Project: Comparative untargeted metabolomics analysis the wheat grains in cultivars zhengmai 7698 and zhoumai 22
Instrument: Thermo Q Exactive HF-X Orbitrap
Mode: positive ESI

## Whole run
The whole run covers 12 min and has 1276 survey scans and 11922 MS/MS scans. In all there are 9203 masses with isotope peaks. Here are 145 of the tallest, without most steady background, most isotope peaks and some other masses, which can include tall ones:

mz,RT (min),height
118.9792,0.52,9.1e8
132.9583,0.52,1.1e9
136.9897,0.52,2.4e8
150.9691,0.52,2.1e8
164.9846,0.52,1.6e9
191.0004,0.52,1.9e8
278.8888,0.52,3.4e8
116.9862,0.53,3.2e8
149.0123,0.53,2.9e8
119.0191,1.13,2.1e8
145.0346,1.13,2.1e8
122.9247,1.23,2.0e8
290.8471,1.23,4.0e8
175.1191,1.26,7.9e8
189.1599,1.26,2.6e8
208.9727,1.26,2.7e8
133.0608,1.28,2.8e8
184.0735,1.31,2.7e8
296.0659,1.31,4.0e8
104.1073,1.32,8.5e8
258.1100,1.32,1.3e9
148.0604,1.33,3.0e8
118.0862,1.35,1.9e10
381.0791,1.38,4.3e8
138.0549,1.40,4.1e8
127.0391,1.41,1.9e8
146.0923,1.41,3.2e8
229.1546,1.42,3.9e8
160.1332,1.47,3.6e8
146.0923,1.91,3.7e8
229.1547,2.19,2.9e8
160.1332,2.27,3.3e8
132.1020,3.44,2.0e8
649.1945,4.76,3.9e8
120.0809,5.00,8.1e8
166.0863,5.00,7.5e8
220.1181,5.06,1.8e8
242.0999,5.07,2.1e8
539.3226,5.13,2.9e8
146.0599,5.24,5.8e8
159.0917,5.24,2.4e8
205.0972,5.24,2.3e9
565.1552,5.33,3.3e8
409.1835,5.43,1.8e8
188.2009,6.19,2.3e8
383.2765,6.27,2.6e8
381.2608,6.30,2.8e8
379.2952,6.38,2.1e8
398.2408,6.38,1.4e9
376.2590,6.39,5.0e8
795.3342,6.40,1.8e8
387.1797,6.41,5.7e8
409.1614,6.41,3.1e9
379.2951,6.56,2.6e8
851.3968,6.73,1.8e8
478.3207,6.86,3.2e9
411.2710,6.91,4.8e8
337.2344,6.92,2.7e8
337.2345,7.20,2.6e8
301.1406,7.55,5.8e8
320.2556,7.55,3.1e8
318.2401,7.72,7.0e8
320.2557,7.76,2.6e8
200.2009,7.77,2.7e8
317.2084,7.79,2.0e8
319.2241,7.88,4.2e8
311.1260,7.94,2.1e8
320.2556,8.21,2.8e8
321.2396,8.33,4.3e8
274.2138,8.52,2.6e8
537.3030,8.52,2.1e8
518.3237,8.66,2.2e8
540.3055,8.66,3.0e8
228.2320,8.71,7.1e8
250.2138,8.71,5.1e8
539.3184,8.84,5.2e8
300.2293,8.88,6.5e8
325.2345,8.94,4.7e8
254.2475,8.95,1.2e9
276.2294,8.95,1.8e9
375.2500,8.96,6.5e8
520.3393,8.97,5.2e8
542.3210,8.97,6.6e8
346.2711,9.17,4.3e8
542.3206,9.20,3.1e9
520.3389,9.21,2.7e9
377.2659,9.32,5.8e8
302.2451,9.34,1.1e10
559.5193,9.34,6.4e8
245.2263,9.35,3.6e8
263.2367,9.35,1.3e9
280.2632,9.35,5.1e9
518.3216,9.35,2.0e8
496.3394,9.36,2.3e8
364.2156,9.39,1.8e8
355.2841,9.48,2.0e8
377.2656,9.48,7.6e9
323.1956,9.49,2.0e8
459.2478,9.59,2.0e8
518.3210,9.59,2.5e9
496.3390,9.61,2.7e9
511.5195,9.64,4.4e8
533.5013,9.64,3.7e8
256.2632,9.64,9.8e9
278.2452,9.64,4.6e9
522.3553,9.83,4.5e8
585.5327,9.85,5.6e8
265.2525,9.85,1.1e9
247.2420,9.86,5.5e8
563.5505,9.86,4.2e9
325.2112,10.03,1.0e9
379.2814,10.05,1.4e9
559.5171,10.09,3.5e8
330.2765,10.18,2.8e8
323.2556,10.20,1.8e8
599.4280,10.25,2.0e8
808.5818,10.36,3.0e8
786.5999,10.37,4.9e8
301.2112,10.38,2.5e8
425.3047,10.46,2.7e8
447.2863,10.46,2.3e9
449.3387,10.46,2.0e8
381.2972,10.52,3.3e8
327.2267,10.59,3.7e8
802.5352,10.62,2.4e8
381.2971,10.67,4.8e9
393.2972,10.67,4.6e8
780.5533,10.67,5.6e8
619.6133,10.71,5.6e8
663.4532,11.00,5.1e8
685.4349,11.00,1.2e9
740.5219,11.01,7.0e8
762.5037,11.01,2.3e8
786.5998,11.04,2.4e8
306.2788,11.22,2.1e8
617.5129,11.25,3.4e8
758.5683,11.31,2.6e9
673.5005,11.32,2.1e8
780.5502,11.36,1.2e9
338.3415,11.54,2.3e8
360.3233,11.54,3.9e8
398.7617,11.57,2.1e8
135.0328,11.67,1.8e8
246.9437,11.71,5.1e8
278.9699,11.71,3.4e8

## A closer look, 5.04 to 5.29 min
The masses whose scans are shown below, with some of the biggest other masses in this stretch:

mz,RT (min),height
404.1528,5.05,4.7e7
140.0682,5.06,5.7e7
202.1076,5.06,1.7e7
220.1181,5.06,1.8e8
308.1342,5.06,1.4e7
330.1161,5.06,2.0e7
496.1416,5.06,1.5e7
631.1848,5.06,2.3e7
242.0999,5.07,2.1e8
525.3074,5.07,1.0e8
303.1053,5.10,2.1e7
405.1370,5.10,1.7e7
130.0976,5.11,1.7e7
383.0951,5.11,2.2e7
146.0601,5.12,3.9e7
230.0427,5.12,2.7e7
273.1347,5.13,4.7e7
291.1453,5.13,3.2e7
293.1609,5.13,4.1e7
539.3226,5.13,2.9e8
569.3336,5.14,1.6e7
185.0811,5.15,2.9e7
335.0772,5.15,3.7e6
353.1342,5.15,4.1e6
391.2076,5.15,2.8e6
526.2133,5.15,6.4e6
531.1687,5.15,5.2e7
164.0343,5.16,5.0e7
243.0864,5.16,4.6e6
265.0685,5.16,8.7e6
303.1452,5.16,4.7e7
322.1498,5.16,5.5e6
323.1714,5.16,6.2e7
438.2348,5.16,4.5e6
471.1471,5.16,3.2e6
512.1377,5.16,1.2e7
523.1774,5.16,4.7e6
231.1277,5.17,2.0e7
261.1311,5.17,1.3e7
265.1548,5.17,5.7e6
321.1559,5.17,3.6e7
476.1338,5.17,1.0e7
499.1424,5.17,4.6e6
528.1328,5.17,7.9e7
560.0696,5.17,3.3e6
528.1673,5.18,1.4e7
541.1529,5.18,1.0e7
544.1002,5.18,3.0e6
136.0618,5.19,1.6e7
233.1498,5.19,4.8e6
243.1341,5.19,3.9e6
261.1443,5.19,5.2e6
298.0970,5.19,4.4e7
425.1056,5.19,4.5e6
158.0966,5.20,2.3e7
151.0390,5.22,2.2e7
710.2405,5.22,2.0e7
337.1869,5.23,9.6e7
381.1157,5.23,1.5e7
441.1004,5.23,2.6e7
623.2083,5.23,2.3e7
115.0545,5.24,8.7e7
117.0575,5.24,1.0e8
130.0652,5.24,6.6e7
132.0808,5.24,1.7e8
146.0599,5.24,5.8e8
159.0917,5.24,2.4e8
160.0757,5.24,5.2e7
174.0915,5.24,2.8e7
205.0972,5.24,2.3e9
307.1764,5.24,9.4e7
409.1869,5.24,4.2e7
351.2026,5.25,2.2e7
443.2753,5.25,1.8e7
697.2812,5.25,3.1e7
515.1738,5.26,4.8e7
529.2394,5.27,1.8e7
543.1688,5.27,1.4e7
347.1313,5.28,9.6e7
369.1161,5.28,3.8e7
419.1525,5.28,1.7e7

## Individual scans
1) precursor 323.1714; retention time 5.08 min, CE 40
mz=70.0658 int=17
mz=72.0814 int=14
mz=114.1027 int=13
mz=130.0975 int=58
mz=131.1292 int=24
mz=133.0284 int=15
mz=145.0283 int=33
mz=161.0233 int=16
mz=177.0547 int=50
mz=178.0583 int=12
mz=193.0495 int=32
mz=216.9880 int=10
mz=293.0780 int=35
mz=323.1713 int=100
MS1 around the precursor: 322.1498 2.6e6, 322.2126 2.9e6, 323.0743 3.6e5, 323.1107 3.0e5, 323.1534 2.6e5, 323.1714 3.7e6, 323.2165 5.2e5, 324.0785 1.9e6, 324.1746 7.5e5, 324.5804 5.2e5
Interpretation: Best ion formula, uncertain: C15H23N4O4+. Estimated probability 0.67.
Fragment ions:
m/z 323.1713 C15H23N4O4+ (precursor)
m/z 193.0495 C10H9O4+ (C5H14N4 lost)
m/z 177.0547 C10H9O3+ (C5H14N4O lost)
m/z 161.0233 C9H5O3+ (C6H18N4O lost)
m/z 145.0283 C9H5O2+ (C6H18N4O2 lost)
m/z 133.0284 C8H5O2+ (C7H18N4O2 lost)
m/z 131.1292 C5H15N4+ (C10H8O4 lost)
m/z 130.0975 C5H12N3O+ (C10H11NO3 lost)
m/z 114.1027 C5H12N3+
m/z 72.0814 C4H10N+
m/z 70.0658 C4H8N+

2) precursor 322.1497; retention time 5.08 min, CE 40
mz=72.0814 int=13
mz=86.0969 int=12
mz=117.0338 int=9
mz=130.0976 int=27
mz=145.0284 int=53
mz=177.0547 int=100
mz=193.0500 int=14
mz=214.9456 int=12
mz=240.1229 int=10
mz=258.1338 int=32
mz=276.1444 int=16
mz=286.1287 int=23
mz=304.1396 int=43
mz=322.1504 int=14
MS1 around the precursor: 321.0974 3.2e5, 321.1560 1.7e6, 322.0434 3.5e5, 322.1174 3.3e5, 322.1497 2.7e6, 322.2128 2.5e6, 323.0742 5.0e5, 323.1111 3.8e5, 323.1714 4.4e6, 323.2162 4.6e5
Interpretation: Likely formula C13H23NO8 ([M+H]+, ion C13H24NO8+). Estimated probability 0.90. The spectrum may be mixed.
Fragment ions:
m/z 322.1504 C13H24NO8+ (precursor)
m/z 304.1396 C13H22NO7+ (H2O lost)
m/z 286.1287 C13H20NO6+ (2 H2O lost)
m/z 276.1444 C12H22NO6+ (CH2O2 lost)
m/z 258.1338 C12H20NO5+ (CH2O2 + H2O lost)
m/z 240.1229 C12H18NO4+
m/z 193.0500 C10H9O4+
m/z 177.0547 C10H9O3+
m/z 145.0284 C9H5O2+
m/z 117.0338 C8H5O+
m/z 86.0969 C5H12N+
m/z 72.0814 C4H10N+

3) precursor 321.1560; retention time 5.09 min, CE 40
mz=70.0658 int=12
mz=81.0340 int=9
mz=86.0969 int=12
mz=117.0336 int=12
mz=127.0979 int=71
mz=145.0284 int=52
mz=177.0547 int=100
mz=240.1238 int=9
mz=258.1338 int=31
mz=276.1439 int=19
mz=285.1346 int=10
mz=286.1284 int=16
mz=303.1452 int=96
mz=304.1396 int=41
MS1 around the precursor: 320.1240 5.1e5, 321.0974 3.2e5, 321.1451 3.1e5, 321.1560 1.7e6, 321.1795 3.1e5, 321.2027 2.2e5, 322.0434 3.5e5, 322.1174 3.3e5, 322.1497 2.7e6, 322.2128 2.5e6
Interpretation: Best ion formula, uncertain: C15H21N4O4+. This ion alone may not settle the call. Estimated probability 0.76.
Fragment ions:
m/z 303.1452 C15H19N4O3+ (H2O lost)
m/z 285.1346 C15H17N4O2+ (2 H2O lost)
m/z 258.1338 C10H18N4O4+•
m/z 240.1238 C12H18NO4+ (C3H3N3 lost)
m/z 177.0547 C10H9O3+ (C5H12N4O lost)
m/z 145.0284 C9H5O2+ (C6H16N4O2 lost)
m/z 127.0979 C5H11N4+ (C10H10O4 lost)
m/z 117.0336 C8H5O+
m/z 86.0969 C5H12N+
m/z 81.0340 C5H5O+
m/z 70.0658 C4H8N+

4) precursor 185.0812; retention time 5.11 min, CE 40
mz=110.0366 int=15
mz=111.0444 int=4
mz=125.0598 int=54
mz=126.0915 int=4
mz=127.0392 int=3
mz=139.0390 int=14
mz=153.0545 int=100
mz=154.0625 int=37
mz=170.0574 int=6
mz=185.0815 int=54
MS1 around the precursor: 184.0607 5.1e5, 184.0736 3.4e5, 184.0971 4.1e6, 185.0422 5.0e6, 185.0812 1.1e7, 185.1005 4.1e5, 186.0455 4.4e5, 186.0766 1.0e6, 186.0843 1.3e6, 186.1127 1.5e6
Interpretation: C9H12O4, seen as [M+H]+. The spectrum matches 3,4,5-Trimethoxyphenol, COc1cc(O)cc(OC)c1OC (MSI level 2). Belongs to Phenols.
Fragment ions:
m/z 185.0815 C9H13O4+ (precursor)
m/z 154.0625 C8H10O3+•
m/z 153.0545 C8H9O3+ (CH4O lost)
m/z 139.0390 C7H7O3+ (C2H6O lost)
m/z 127.0392 C6H7O3+ (C3H6O lost)
m/z 125.0598 C7H9O2+ (C2H4O2 lost)
m/z 111.0444 C6H7O2+ (C3H6O2 lost)
m/z 110.0366 C6H6O2+•

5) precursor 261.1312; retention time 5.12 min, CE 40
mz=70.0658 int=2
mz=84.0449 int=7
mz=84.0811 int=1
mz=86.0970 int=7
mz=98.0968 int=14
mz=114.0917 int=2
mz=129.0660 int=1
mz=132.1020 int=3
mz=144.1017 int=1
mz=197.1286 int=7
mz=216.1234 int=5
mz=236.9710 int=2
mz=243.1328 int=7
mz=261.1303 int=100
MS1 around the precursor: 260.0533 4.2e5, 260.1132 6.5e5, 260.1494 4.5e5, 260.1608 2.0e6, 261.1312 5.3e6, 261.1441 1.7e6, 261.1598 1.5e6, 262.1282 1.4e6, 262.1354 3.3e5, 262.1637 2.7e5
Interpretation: Small ions: 132.1020 C6H14NO2+, 129.0660 C5H9N2O2+, 114.0917 C6H12NO+, 98.0968 C6H12N+, 86.0970 C5H12N+, 84.0811 C5H10N+, 84.0449 C4H6NO+, 70.0658 C4H8N+.

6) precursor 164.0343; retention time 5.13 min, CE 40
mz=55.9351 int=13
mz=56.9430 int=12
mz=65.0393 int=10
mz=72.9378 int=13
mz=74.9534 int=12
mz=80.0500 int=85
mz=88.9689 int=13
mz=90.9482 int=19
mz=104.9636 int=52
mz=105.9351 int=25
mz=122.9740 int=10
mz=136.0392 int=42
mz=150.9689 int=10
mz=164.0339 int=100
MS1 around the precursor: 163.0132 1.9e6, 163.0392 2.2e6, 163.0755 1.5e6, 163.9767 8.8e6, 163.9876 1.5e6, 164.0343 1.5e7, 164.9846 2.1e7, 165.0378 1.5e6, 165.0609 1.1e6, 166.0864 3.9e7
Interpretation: Best ion formula, uncertain: C8H6NO3+.

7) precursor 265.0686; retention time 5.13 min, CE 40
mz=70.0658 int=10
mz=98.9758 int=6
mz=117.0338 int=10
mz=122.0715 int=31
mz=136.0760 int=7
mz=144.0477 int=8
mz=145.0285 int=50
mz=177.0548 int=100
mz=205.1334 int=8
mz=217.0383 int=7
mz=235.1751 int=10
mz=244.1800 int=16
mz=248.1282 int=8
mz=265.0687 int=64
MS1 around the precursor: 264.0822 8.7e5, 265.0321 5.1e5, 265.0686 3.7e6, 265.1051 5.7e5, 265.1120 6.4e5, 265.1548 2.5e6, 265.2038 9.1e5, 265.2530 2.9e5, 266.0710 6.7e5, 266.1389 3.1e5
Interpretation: Small ions: 122.0715 C6H8N3+, 70.0658 C4H8N+. The spectrum may be mixed.

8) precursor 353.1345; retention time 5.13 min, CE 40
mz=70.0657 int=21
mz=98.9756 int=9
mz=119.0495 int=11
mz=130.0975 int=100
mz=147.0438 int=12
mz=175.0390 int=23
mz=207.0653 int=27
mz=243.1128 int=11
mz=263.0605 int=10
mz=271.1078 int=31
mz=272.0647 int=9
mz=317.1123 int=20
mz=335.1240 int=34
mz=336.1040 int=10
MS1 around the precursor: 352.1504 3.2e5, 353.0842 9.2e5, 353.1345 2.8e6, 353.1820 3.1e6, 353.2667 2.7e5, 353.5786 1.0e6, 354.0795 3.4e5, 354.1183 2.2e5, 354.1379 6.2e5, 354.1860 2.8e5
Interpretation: Best ion formula, uncertain: C16H21N2O7+. This ion alone may not settle the call. Estimated probability 0.75. The spectrum may be mixed.
Fragment ions:
m/z 335.1240 C16H19N2O6+ (H2O lost)
m/z 271.1078 C15H15N2O3+
m/z 243.1128 C14H15N2O2+ (C2H6O5 lost)
m/z 207.0653 C11H11O4+ (C5H10N2O3 lost)
m/z 175.0390 C10H7O3+ (C6H14N2O4 lost)
m/z 147.0438 C9H7O2+
m/z 119.0495 C8H7O+
m/z 70.0657 C4H8N+

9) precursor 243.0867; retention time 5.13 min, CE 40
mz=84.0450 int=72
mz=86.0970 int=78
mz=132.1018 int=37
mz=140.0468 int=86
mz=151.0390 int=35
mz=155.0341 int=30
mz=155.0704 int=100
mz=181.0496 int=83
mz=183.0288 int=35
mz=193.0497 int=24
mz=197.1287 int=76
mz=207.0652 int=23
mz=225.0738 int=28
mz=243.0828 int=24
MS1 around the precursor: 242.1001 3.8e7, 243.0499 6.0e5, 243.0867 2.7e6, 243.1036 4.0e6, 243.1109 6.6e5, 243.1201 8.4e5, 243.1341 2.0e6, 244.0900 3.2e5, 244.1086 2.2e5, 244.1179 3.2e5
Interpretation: Small ions: 84.0450 C4H6NO+. The spectrum may be mixed.

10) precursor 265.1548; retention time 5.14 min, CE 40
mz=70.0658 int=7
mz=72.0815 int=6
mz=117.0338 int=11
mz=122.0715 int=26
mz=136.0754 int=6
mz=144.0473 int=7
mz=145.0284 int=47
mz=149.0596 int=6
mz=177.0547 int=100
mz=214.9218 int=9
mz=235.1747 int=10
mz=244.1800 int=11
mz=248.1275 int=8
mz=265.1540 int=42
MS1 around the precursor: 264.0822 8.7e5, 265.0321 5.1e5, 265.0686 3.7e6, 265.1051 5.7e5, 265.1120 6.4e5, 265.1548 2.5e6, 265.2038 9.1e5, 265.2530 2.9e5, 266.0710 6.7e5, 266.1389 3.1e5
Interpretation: Tentatively Feruloylputrescine, COc1cc(C=CC(=O)NCCCCN)ccc1O (C14H20N2O3, [M+H]+). Estimated probability 0.60. Likely class: Cinnamic acids and derivatives. The spectrum may be mixed.
Ranked candidates for C14H20N2O3 [M+H]+:
Feruloylputrescine, COc1cc(C=CC(=O)NCCCCN)ccc1O (60%)
COc1ccc(C=CC(=O)NCCCCN)cc1O (10%)
other (30%)
Fragment ions:
m/z 265.1540 C14H21N2O3+ (precursor)
m/z 177.0547 C10H9O3+ (C4H12N2 lost)
m/z 149.0596 C9H9O2+ (C5H12N2O lost)
m/z 145.0284 C9H5O2+
m/z 136.0754 C8H10NO+ (C6H11NO2 lost)
m/z 117.0338 C8H5O+ (C6H16N2O2 lost)
m/z 72.0815 C4H10N+ (C10H11NO3 lost)
m/z 70.0658 C4H8N+ (C10H13NO3 lost)

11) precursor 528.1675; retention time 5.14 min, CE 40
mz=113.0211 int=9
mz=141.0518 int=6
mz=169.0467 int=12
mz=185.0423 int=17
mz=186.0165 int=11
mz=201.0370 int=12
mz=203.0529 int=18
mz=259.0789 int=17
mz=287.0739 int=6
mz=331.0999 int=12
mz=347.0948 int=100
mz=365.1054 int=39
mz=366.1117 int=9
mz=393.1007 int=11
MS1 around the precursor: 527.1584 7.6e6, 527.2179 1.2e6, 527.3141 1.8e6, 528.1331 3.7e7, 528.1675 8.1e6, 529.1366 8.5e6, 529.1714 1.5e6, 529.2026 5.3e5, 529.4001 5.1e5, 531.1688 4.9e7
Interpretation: Likely formula C21H31NO13 ([M+Na]+, ion C21H31NNaO13+). This scan alone may not settle the call. Estimated probability 0.89. The spectrum may be mixed.
Fragment ions:
m/z 393.1007 C13H22NaO12+ (C8H9NO lost)
m/z 365.1054 C12H22NaO11+ (C9H9NO2 lost)
m/z 347.0948 C12H20NaO10+ (C9H11NO3 lost)
m/z 331.0999 C12H20NaO9+ (C9H11NO4 lost)
m/z 287.0739 C10H16NaO8+
m/z 259.0789 C9H16NaO7+
m/z 203.0529 C6H12NaO6+
m/z 201.0370 C6H10NaO6+
m/z 186.0165 C8H5NNaO3+
m/z 185.0423 C6H10NaO5+
m/z 169.0467 C6H10NaO4+
m/z 141.0518 C5H10NaO3+
m/z 113.0211 C3H6NaO3+

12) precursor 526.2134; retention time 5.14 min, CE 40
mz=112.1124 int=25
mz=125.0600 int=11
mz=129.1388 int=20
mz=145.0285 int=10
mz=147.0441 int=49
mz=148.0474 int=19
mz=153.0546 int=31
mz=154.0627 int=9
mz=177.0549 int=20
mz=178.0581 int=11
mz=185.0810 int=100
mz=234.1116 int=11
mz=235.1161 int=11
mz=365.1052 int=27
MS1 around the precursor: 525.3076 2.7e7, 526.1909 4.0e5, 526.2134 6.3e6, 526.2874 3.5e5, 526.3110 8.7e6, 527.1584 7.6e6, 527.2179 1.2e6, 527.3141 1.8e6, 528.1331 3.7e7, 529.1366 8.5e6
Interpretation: Ion formula C21H36NO14+; adduct and structure open. Estimated probability 0.99.
Fragment ions:
m/z 185.0810 C9H13O4+
m/z 177.0549 C10H9O3+
m/z 153.0546 C8H9O3+
m/z 147.0441 C9H7O2+
m/z 145.0285 C9H5O2+
m/z 125.0600 C7H9O2+

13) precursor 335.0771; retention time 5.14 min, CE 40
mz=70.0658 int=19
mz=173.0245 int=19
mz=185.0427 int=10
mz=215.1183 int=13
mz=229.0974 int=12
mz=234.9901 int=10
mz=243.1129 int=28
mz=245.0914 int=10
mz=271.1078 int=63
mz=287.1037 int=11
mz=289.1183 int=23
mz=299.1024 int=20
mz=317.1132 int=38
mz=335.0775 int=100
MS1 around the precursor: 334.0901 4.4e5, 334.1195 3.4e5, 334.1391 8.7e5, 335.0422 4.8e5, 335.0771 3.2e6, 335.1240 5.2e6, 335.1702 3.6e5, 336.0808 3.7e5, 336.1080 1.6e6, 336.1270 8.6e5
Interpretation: Reads as metal adduct ion. Estimated probability 0.59. The spectrum may be mixed.

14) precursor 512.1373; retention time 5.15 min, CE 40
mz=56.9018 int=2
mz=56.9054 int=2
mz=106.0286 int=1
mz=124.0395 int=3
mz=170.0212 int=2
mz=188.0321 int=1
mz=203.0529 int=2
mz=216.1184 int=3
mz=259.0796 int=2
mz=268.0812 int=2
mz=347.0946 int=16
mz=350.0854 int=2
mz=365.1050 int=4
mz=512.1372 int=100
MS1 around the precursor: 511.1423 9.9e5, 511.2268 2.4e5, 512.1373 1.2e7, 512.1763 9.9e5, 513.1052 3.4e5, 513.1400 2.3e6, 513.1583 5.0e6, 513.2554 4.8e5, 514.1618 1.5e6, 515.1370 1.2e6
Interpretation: Likely formula C20H27NO13 ([M+Na]+, ion C20H27NNaO13+). Estimated probability 0.99.
Fragment ions:
m/z 512.1372 C20H27NNaO13+ (precursor)
m/z 365.1050 C12H22NaO11+ (C8H5NO2 lost)
m/z 350.0854 C14H17NNaO8+ (C6H10O5 lost)
m/z 347.0946 C12H20NaO10+ (C8H7NO3 lost)
m/z 259.0796 C9H16NaO7+
m/z 203.0529 C6H12NaO6+
m/z 188.0321 C8H7NNaO3+
m/z 170.0212 C8H5NNaO2+
m/z 124.0395 C6H6NO2+
m/z 106.0286 C6H4NO+

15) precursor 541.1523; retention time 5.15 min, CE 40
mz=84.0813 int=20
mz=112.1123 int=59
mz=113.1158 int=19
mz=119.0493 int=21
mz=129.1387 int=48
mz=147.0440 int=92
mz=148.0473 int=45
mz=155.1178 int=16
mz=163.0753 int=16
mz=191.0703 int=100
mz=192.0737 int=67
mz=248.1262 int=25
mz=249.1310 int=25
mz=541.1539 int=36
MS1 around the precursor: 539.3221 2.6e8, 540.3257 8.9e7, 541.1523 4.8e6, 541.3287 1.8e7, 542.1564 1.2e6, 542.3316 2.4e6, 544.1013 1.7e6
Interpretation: Small ions: 129.1387 C7H17N2+, 112.1123 C7H14N+, 84.0813 C5H10N+. The spectrum may be mixed.

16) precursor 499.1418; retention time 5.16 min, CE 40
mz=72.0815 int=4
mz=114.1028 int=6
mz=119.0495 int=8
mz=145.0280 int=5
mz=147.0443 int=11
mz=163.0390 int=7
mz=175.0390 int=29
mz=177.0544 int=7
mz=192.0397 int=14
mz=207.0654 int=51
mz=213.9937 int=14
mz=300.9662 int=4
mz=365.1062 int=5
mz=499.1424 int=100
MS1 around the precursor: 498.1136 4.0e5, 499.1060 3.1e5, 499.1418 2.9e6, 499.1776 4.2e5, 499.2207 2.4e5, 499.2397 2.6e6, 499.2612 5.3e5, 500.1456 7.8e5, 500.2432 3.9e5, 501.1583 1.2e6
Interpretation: Likely formula C20H28O13 ([M+Na]+, ion C20H28NaO13+). This scan alone may not settle the call. Estimated probability 0.93. The spectrum may be mixed.
Ranked candidates for C20H28O13 [M+Na]+:
COc1cc(O)cc(OC)c1OC1OC(COC(=O)CC(C)(O)CC(=O)O)C(O)C(O)C1O (12%)
other (88%)
Fragment ions:
m/z 499.1424 C20H28NaO13+ (precursor)
m/z 365.1062 C12H22NaO11+ (C8H6O2 lost)
m/z 207.0654 C11H11O4+
m/z 192.0397 C8H9NaO4+•
m/z 177.0544 C10H9O3+
m/z 175.0390 C10H7O3+
m/z 163.0390 C9H7O3+
m/z 147.0443 C9H7O2+
m/z 145.0280 C9H5O2+
m/z 119.0495 C8H7O+

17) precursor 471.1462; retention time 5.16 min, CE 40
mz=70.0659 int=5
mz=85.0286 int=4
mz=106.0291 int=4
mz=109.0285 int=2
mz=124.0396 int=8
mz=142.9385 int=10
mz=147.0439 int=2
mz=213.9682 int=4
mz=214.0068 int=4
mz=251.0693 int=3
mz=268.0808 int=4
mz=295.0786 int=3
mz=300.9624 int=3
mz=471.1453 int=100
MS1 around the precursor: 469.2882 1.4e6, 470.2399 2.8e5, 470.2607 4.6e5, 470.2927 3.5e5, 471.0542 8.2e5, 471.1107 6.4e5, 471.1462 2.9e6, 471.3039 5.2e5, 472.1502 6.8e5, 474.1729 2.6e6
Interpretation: Small ions: 124.0396 C6H6NO2+, 109.0285 C6H5O2+, 85.0286 C4H5O2+, 70.0659 C4H8N+.

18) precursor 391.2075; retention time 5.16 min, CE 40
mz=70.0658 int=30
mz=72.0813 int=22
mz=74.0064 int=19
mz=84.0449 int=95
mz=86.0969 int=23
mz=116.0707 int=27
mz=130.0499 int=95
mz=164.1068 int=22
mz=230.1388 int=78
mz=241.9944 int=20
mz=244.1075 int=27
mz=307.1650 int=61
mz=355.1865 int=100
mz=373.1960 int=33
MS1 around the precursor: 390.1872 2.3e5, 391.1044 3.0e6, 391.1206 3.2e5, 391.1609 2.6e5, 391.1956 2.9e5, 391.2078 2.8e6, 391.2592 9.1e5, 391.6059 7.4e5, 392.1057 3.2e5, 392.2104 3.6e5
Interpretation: Neutral losses: 2 H2O to 355.1865. Small ions: 130.0499 C5H8NO3+, 116.0707 C5H10NO2+, 86.0969 C5H12N+, 84.0449 C4H6NO+, 72.0813 C4H10N+, 70.0658 C4H8N+. The spectrum may be mixed.

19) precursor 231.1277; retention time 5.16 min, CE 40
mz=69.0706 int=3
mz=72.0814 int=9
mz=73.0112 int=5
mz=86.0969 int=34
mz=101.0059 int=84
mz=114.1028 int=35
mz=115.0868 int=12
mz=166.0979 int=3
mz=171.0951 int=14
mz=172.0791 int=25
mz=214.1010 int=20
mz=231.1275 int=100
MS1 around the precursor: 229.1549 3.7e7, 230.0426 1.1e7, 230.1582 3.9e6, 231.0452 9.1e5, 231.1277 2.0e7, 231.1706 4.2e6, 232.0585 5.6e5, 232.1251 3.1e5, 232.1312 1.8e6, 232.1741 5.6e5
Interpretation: Likely formula C9H18N4OS ([M+H]+, ion C9H19N4OS+). Estimated probability 0.99. Likely class: Carboxylic acids and derivatives.
Ranked candidates for C9H18N4OS [M+H]+:
CSC=CC(=O)NCCCCNC(=N)N (in silico) (16%)
CSC=CC(=O)NC(=N)NCCCCN (in silico) (4%)
other (80%)
Fragment ions:
m/z 231.1275 C9H19N4OS+ (precursor)
m/z 214.1010 C9H16N3OS+ (NH3 lost)
m/z 172.0791 C8H14NOS+ (CH5N3 lost)
m/z 171.0951 C8H15N2S+ (CH4N2O lost)
m/z 115.0868 C5H11N2O+ (C4H8N2S lost)
m/z 114.1028 C5H12N3+ (C4H7NOS lost)
m/z 101.0059 C4H5OS+ (C5H14N4 lost)
m/z 86.0969 C5H12N+ (C4H7N3OS lost)
m/z 73.0112 C3H5S+ (C6H14N4O lost)
m/z 72.0814 C4H10N+ (C5H9N3OS lost)

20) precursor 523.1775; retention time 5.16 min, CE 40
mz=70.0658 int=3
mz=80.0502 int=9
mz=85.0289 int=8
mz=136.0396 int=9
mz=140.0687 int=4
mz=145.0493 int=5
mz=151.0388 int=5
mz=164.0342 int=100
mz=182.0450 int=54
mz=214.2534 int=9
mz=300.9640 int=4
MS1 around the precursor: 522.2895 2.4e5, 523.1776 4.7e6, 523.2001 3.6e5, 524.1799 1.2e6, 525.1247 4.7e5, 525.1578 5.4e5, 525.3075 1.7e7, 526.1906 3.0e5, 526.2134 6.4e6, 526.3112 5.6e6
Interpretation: [M+NH4]+ of C20H27NO14; probably DIBOA + O-Hex-Hex, O=C1C(OC2OC(CO)C(OC3OC(CO)C(O)C(O)C3O)C(O)C2O)Oc2ccccc2N1O or a near isomer. Estimated probability 0.88. Likely class: Benzoxazines.
Ranked candidates for C20H27NO14 [M+NH4]+:
DIBOA + O-Hex-Hex, O=C1C(OC2OC(CO)C(OC3OC(CO)C(O)C(O)C3O)C(O)C2O)Oc2ccccc2N1O (36%)
O=C1C(OC2OC(COC3OC(CO)C(O)C(O)C3O)C(O)C(O)C2O)Oc2ccccc2N1O (in silico) (3%)
other (61%)
Fragment ions:
m/z 182.0450 C8H8NO4+
m/z 164.0342 C8H6NO3+
m/z 151.0388 C8H7O3+
m/z 145.0493 C6H9O4+
m/z 136.0396 C7H6NO2+
m/z 85.0289 C4H5O2+
m/z 80.0502 C5H6N+

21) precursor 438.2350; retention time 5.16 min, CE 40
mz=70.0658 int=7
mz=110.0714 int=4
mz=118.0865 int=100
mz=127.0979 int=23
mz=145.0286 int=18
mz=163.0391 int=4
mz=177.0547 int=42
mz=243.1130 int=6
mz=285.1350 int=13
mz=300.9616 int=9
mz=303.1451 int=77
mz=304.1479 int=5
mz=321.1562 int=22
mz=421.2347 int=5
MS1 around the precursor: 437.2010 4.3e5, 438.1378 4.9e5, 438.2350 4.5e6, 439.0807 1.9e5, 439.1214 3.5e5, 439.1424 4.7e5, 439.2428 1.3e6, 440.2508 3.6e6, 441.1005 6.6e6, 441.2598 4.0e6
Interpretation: Small ions: 127.0979 C5H11N4+, 118.0865 C5H12NO2+, 70.0658 C4H8N+. Tentative formulas, best first: C20H32N5O6+, score 0.15.

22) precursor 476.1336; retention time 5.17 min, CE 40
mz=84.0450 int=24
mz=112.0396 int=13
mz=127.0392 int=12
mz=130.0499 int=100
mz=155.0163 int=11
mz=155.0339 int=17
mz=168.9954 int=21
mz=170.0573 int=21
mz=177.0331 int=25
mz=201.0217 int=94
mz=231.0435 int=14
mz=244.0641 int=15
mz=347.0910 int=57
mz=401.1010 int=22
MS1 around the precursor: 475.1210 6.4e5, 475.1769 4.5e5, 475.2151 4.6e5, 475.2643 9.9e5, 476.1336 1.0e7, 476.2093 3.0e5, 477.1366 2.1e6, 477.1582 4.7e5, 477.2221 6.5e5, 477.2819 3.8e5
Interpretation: Likely formula C18H25N3O10S ([M+H]+, ion C18H26N3O10S+). Estimated probability 0.97. Likely class: Carboxylic acids and derivatives.
Fragment ions:
m/z 401.1010 C16H21N2O8S+ (C2H5NO2 lost)
m/z 347.0910 C13H19N2O7S+ (C5H7NO3 lost)
m/z 244.0641 C10H14NO4S+
m/z 231.0435 C8H11N2O4S+
m/z 201.0217 C8H9O4S+
m/z 170.0573 C6H8N3O3+
m/z 168.9954 C7H5O3S+
m/z 155.0339 C7H7O4+
m/z 155.0163 C7H7O2S+
m/z 130.0499 C5H8NO3+
m/z 127.0392 C6H7O3+
m/z 112.0396 C5H6NO2+
m/z 84.0450 C4H6NO+

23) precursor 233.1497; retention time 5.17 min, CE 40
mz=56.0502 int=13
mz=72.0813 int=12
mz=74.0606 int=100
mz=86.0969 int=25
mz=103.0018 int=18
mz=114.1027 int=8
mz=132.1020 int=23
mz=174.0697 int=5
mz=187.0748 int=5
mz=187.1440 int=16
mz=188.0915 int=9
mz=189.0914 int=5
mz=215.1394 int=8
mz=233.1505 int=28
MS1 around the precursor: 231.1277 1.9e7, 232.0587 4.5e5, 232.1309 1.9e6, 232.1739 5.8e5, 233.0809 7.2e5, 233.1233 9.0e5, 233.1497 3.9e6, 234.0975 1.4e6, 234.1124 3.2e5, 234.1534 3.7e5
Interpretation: Likely formula C10H20N2O4 ([M+H]+, ion C10H21N2O4+). Estimated probability 0.94. Likely class: Carboxylic acids and derivatives.
Fragment ions:
m/z 233.1505 C10H21N2O4+ (precursor)
m/z 215.1394 C10H19N2O3+ (H2O lost)
m/z 188.0915 C8H14NO4+ (C2H7N lost)
m/z 187.1440 C9H19N2O2+ (CH2O2 lost)
m/z 132.1020 C6H14NO2+ (C4H7NO2 lost)
m/z 86.0969 C5H12N+ (C5H9NO4 lost)
m/z 74.0606 C3H8NO+ (C7H13NO3 lost)
m/z 72.0813 C4H10N+ (C6H11NO4 lost)
m/z 56.0502 C3H6N+ (C7H15NO4 lost)

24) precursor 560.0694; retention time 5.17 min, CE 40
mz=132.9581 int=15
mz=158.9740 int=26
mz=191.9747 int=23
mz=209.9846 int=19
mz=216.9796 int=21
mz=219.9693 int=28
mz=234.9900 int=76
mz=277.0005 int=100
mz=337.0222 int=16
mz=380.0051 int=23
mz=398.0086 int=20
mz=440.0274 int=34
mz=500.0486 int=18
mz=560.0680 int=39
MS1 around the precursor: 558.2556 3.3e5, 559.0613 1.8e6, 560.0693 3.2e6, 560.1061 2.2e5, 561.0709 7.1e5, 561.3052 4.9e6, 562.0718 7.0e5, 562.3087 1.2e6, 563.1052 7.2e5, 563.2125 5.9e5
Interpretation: Neutral losses: C2H4O2 to 500.0486.

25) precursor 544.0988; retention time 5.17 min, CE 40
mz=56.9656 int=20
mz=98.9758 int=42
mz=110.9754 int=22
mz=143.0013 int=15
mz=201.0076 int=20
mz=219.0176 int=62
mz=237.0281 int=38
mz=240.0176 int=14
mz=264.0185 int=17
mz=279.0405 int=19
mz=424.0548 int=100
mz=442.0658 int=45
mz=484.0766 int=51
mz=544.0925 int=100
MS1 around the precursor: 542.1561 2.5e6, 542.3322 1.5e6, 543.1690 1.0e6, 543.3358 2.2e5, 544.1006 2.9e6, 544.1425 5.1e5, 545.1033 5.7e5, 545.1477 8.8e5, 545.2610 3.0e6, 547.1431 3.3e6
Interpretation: No confident match or formula.

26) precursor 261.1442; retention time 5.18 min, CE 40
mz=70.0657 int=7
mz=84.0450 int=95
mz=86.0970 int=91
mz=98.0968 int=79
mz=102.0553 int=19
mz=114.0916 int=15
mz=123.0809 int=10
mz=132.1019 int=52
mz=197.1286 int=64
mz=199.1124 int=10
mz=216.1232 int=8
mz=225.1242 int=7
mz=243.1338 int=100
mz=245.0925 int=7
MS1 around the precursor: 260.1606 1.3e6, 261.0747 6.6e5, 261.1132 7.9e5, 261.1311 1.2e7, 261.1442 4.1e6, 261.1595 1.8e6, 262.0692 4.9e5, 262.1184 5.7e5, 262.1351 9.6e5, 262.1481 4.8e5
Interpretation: Likely formula C11H20N2O5 ([M+H]+, ion C11H21N2O5+). Estimated probability 0.94. Likely class: Carboxylic acids and derivatives.
Ranked candidates for C11H20N2O5 [M+H]+:
glutamylisoleucine, CCC(C)C(NC(=O)C(N)CCC(=O)O)C(=O)O (43%)
Glu-Leu, CC(C)CC(NC(=O)C(N)CCC(=O)O)C(=O)O (3%)
gamma-Glu-Ile, CCC(C)C(NC(=O)CCC(N)C(=O)O)C(=O)O (3%)
other (51%)
Fragment ions:
m/z 243.1338 C11H19N2O4+ (H2O lost)
m/z 225.1242 C11H17N2O3+ (2 H2O lost)
m/z 216.1232 C10H18NO4+ (CH3NO lost)
m/z 197.1286 C10H17N2O2+ (CH2O2 + H2O lost)
m/z 132.1019 C6H14NO2+ (C5H7NO3 lost)
m/z 123.0809 C8H11O+ (C3H10N2O4 lost)
m/z 114.0916 C6H12NO+ (C5H9NO4 lost)
m/z 102.0553 C4H8NO2+ (C7H13NO3 lost)
m/z 98.0968 C6H12N+ (C5H9NO5 lost)
m/z 86.0970 C5H12N+ (C6H9NO5 lost)
m/z 84.0450 C4H6NO+ (C7H15NO4 lost)
m/z 70.0657 C4H8N+ (C7H13NO5 lost)

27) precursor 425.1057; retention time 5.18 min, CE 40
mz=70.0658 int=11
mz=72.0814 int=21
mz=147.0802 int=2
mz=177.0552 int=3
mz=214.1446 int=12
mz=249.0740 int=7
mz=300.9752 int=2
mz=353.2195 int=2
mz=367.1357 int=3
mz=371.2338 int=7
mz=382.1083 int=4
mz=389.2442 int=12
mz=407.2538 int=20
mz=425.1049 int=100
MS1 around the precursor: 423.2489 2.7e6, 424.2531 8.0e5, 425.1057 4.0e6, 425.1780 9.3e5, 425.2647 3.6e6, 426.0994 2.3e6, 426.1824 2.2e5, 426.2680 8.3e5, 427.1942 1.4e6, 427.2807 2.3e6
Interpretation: Neutral losses: C6H8O6 to 249.0740. Small ions: 72.0814 C4H10N+, 70.0658 C4H8N+. The spectrum may be mixed.

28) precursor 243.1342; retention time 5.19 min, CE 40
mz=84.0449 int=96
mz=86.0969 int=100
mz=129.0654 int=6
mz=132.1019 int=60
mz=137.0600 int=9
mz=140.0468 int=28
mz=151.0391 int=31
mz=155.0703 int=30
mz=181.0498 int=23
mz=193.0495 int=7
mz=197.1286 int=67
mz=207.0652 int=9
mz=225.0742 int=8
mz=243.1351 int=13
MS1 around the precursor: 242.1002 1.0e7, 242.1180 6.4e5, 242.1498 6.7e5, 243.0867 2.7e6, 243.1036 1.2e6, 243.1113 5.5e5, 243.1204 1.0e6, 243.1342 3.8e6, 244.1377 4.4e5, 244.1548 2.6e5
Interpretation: Comes out with scan 26, and the two masses fit one molecule, C11H20N2O5, as [M+H]+ there and [M+H-H2O]+ here. The ion is then C11H19N2O4+.
Fragment ions:
m/z 243.1351 C11H19N2O4+ (precursor)
m/z 197.1286 C10H17N2O2+ (CH2O2 lost)
m/z 155.0703 C8H11O3+ (C3H8N2O lost)
m/z 151.0391 C8H7O3+
m/z 140.0468 C7H8O3+•
m/z 137.0600 C8H9O2+ (C3H10N2O2 lost)
m/z 132.1019 C6H14NO2+ (C5H5NO2 lost)
m/z 129.0654 C5H9N2O2+ (C6H10O2 lost)
m/z 86.0969 C5H12N+ (C6H7NO4 lost)
m/z 84.0449 C4H6NO+ (C7H13NO3 lost)

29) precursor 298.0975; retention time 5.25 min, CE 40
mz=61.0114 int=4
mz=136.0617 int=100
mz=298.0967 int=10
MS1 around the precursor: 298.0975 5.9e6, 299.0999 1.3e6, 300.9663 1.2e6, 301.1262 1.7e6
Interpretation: 5'-methylthioadenosine, C11H15N5O3S, [M+H]+, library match (level 2). SMILES CSCC1OC(n2cnc3c(N)ncnc32)C(O)C1O. Belongs to Nucleosides, nucleotides, and analogues > 5-deoxyribonucleosides.
Fragment ions:
m/z 298.0967 C11H16N5O3S+ (precursor)
m/z 136.0617 C5H6N5+ protonated adenine
m/z 61.0114 C2H5S+

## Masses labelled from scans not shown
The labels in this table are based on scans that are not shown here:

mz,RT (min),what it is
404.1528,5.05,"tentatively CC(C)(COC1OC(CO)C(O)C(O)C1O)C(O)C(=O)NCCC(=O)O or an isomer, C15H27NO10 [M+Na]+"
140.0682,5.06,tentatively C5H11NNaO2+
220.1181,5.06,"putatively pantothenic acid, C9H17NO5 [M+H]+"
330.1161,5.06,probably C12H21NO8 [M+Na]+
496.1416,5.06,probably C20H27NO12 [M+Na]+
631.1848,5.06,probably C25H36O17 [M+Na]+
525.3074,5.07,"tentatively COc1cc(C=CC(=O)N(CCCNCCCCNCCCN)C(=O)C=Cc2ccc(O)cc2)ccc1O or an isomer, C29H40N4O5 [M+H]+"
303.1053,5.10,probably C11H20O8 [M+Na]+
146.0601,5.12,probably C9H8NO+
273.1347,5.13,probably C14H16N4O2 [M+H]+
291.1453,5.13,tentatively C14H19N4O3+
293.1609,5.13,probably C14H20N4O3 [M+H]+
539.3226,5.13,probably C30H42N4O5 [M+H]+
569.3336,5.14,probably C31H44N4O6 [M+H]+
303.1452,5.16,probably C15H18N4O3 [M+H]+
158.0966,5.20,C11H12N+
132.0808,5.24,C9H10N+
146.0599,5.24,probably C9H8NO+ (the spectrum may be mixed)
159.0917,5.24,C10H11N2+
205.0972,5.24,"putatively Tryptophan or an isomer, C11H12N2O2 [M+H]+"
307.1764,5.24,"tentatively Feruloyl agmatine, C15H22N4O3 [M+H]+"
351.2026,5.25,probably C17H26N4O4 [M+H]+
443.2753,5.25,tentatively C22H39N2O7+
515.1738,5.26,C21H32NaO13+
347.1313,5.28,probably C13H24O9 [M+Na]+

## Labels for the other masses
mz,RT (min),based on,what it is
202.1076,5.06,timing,probably [M+H-H2O]+ of the molecule that gives 220.1181 (putatively pantothenic acid)
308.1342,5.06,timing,probably [M+H]+ of the molecule that gives 330.1161 (C12H21NO8)
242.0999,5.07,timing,probably [M+Na]+ of the molecule that gives 220.1181 (putatively pantothenic acid)
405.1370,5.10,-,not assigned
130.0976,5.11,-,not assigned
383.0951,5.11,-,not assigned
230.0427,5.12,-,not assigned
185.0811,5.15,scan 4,"putatively 3,4,5-Trimethoxyphenol, C9H12O4 [M+H]+"
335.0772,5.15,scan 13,probably a metal adduct ion
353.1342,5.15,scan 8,tentatively C16H21N2O7+ (the spectrum may be mixed)
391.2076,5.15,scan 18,not assigned
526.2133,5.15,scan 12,C21H36NO14+
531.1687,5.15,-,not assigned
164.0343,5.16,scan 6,tentatively C8H6NO3+
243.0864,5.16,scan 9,not assigned
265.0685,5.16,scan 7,not assigned
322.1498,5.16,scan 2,probably C13H23NO8 [M+H]+ (the spectrum may be mixed)
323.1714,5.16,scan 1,tentatively C15H23N4O4+
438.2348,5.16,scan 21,not assigned
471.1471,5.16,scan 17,not assigned
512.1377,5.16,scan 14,probably C20H27NO13 [M+Na]+
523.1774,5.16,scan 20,"likely DIBOA + O-Hex-Hex or an isomer, C20H27NO14 [M+NH4]+"
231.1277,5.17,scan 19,probably C9H18N4OS [M+H]+
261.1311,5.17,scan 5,not assigned
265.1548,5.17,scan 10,"tentatively Feruloylputrescine, C14H20N2O3 [M+H]+ (the spectrum may be mixed)"
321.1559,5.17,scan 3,tentatively C15H21N4O4+
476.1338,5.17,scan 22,probably C18H25N3O10S [M+H]+
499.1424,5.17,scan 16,probably C20H28O13 [M+Na]+ (the spectrum may be mixed)
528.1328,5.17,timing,probably [M+Na]+ of the molecule that gives 523.1774 (likely DIBOA + O-Hex-Hex or an isomer)
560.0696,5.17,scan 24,not assigned
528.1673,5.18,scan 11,probably C21H31NO13 [M+Na]+ (the spectrum may be mixed)
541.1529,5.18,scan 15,not assigned
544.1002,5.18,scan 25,not assigned
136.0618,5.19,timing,probably an in-source fragment of the molecule that gives 298.0970 (putatively 5'-methylthioadenosine)
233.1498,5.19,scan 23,probably C10H20N2O4 [M+H]+
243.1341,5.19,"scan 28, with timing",probably [M+H-H2O]+ of the molecule that gives 261.1443 (C11H20N2O5)
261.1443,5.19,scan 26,probably C11H20N2O5 [M+H]+
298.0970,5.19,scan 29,"putatively 5'-methylthioadenosine, C11H15N5O3S [M+H]+"
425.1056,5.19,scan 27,not assigned
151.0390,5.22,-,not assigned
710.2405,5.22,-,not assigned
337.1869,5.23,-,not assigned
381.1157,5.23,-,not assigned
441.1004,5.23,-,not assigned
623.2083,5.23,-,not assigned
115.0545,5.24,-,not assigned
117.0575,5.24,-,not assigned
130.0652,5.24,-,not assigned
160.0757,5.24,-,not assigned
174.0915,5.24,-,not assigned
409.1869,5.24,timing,probably [2M+H]+ of the molecule that gives 205.0972 (putatively Tryptophan or an isomer)
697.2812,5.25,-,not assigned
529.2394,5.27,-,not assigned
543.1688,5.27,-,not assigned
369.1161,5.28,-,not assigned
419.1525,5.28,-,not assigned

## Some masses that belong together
- At 5.06 min, 3 masses probably come from one molecule, putatively pantothenic acid (C9H17NO5): 220.1181 [M+H]+, 242.0999 [M+Na]+ and 202.1076 [M+H-H2O]+.
- At 5.06 min, 2 masses probably come from one molecule, C12H21NO8: 330.1161 [M+Na]+ and 308.1342 [M+H]+.
- At 5.16 min, 2 masses probably come from one molecule, likely DIBOA + O-Hex-Hex or an isomer (C20H27NO14): 523.1774 [M+NH4]+ and 528.1328 [M+Na]+.
- At 5.19 min, 2 masses probably come from one molecule, putatively 5'-methylthioadenosine (C11H15N5O3S): 298.0970 [M+H]+ and 136.0618 fragment.
- At 5.19 min, 2 masses probably come from one molecule, C11H20N2O5: 261.1443 [M+H]+ and 243.1341 [M+H-H2O]+.
- At 5.24 min, 2 masses probably come from one molecule, putatively Tryptophan or an isomer (C11H12N2O2): 205.0972 [M+H]+ and 409.1869 [2M+H]+.